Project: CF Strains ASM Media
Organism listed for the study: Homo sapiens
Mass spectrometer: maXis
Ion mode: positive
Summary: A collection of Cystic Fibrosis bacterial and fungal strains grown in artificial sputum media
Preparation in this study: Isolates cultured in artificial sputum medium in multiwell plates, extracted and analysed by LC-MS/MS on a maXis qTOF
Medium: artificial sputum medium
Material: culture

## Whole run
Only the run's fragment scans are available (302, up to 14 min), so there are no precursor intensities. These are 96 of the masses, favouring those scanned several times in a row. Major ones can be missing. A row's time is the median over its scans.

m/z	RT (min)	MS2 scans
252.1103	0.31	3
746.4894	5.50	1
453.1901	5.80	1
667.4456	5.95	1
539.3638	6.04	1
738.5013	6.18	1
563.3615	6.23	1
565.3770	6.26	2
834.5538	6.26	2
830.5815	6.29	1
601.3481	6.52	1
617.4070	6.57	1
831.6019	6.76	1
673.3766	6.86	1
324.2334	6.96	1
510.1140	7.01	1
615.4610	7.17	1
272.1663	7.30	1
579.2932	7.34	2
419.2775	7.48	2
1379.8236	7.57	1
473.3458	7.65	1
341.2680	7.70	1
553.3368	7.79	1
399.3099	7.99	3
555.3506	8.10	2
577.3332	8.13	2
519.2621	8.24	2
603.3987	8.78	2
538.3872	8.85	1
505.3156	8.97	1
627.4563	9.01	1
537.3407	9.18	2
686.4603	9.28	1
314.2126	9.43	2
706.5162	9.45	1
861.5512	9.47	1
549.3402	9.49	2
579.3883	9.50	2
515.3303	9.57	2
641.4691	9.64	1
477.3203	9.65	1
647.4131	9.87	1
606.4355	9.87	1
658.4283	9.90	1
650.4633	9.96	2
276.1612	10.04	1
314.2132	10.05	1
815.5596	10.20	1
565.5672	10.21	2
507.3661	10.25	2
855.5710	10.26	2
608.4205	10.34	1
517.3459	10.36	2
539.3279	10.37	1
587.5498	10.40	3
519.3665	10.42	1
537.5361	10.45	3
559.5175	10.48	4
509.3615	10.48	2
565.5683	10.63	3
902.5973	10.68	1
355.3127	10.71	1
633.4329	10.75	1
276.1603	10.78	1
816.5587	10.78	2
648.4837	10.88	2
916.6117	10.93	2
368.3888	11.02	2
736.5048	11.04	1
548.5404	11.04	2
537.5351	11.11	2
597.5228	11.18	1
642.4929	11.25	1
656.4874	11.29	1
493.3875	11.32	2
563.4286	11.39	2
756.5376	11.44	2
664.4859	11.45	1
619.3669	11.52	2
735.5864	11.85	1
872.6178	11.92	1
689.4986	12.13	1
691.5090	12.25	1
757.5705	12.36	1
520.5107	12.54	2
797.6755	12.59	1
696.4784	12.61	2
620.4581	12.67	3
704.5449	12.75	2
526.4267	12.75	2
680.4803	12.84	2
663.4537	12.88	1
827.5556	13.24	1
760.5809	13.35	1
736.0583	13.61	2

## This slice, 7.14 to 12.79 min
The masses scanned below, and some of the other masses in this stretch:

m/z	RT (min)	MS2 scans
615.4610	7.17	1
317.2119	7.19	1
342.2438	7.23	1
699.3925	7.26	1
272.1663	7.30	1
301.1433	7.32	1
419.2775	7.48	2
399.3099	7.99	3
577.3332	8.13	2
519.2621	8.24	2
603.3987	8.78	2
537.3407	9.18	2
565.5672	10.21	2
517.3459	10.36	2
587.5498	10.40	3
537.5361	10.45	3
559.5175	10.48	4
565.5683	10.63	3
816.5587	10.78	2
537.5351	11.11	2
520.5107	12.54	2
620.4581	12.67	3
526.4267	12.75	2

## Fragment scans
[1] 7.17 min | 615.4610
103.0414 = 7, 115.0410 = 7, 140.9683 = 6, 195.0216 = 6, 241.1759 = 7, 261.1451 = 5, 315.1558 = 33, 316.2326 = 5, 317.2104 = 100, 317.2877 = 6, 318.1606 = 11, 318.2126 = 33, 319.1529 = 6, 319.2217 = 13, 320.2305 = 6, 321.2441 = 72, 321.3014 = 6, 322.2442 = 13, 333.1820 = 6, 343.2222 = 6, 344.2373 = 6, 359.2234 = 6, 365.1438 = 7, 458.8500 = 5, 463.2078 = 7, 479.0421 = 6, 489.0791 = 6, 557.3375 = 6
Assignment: Best ion formula, uncertain: C36H64NaO6+.
Annotated peaks: 241.1759: C12H26NaO3+; 261.1451: C14H22NaO3+; 315.1558: C17H24NaO4+; 319.2217: C18H32NaO3+; 321.2441: C20H33O3+; 343.2222: C20H32NaO3+

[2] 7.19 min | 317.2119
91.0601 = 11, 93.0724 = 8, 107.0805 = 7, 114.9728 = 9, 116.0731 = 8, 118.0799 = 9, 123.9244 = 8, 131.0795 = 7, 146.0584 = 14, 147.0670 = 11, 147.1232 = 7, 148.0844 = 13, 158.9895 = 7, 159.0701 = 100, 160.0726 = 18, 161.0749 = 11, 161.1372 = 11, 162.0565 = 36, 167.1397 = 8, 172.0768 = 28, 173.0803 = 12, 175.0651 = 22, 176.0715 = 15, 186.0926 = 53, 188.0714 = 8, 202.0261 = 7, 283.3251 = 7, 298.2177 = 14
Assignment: Fragments with one fitting formula: 147.1232 C5H15N4O+, 107.0805 C3H11N2O2+.

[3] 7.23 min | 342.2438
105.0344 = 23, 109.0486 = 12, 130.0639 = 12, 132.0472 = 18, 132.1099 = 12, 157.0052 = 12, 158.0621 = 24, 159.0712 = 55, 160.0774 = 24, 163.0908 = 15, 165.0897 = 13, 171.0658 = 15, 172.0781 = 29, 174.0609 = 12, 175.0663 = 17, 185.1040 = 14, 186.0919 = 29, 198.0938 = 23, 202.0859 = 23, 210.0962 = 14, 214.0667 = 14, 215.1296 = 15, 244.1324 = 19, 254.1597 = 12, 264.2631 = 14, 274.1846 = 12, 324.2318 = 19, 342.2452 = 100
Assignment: Ion formula C22H32NO2+; adduct and structure open. Much of the strong signal is not assigned to this ion.

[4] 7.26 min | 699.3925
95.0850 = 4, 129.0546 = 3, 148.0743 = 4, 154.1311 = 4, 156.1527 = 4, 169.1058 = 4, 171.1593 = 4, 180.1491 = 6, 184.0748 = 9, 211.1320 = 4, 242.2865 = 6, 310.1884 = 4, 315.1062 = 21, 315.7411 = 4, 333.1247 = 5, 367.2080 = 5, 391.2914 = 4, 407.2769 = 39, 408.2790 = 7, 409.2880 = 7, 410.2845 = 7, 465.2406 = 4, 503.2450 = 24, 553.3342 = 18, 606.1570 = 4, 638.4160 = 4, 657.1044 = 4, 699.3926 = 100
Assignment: C34H60NaO13+; most likely C34H60O13 as [M+Na]+. No structure assigned. Likely class: Fatty Acyls. A better scan would help confirm this.
Structure candidates for C34H60O13 [M+Na]+, most likely first: CCCCCCCC=CC(CC(=O)O)OC(=O)CC(CCCCCCC)OC1OC(C)C(O)C(O)C1OC1OC(C)C(O)C(O)C1O (in silico): 11%; not listed: 89%
Annotated peaks: 95.0850: C7H11+; 129.0546: C6H9O3+; 553.3342: C28H50NaO9+; 699.3926: precursor

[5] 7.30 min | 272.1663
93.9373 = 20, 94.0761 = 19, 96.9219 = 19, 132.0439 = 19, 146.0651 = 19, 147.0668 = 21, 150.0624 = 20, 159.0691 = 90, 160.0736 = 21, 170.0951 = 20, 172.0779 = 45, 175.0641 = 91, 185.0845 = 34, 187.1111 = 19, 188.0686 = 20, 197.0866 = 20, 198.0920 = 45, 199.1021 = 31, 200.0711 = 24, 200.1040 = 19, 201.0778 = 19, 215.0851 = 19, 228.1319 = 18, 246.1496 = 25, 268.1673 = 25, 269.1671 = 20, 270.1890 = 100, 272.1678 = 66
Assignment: Best ion formula, uncertain: C17H22NO2+.

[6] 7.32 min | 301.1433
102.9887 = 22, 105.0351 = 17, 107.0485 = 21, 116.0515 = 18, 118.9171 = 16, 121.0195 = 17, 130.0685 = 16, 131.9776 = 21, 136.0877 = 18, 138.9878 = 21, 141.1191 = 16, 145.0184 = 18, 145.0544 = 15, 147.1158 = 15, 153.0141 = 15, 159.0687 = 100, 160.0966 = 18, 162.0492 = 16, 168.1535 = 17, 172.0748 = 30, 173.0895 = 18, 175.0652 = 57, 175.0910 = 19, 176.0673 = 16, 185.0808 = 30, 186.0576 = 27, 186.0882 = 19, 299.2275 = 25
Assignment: Ion formula C16H22NaO4+; adduct and structure open. This ion alone may not settle the call. Much of the strong signal is not assigned to this ion.

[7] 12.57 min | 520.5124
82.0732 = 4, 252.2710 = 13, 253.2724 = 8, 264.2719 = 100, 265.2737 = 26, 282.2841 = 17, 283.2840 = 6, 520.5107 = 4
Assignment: Ion formula C34H66NO2+; adduct and structure open. A better scan would help confirm this. Much of the strong signal is not assigned to this ion.

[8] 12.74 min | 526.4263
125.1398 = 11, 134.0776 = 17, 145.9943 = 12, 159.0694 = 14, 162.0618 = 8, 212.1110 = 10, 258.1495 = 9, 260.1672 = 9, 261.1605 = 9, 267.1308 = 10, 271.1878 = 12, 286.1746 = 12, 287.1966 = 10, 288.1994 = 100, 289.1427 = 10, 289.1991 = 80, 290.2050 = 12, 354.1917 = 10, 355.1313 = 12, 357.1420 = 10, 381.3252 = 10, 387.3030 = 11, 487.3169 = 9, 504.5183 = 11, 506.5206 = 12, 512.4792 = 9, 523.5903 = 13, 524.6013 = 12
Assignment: Best ion formula, uncertain: C34H56NO3+. A better scan would help confirm this. Much of the strong signal is not assigned to this ion.

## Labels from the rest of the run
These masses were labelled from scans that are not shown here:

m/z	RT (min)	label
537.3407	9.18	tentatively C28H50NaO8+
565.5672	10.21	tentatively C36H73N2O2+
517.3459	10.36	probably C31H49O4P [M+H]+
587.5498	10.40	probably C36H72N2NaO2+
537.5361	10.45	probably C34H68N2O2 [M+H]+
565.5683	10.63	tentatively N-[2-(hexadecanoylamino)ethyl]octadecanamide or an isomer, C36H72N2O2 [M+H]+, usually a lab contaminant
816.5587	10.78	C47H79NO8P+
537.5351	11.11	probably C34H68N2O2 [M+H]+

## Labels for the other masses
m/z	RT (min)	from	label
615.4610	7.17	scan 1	tentatively C36H64NaO6+
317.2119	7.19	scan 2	not assigned
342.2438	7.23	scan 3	probably C22H32NO2+ (the spectrum may be mixed)
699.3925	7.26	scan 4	probably C34H60O13 [M+Na]+
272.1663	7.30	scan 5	tentatively C17H22NO2+
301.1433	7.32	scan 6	probably C16H22NaO4+ (the spectrum may be mixed)
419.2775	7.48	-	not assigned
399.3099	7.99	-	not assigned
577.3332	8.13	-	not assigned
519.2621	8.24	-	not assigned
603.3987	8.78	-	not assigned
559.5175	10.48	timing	probably [M+Na]+ of the molecule that gives 537.5361 (C34H68N2O2)
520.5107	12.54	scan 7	probably C34H66NO2+ (the spectrum may be mixed)
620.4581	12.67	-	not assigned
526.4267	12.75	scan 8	tentatively C34H56NO3+ (the spectrum may be mixed)

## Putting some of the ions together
- At 10.45 min, 2 masses probably come from one molecule, C34H68N2O2: 537.5361 [M+H]+ and 559.5175 [M+Na]+.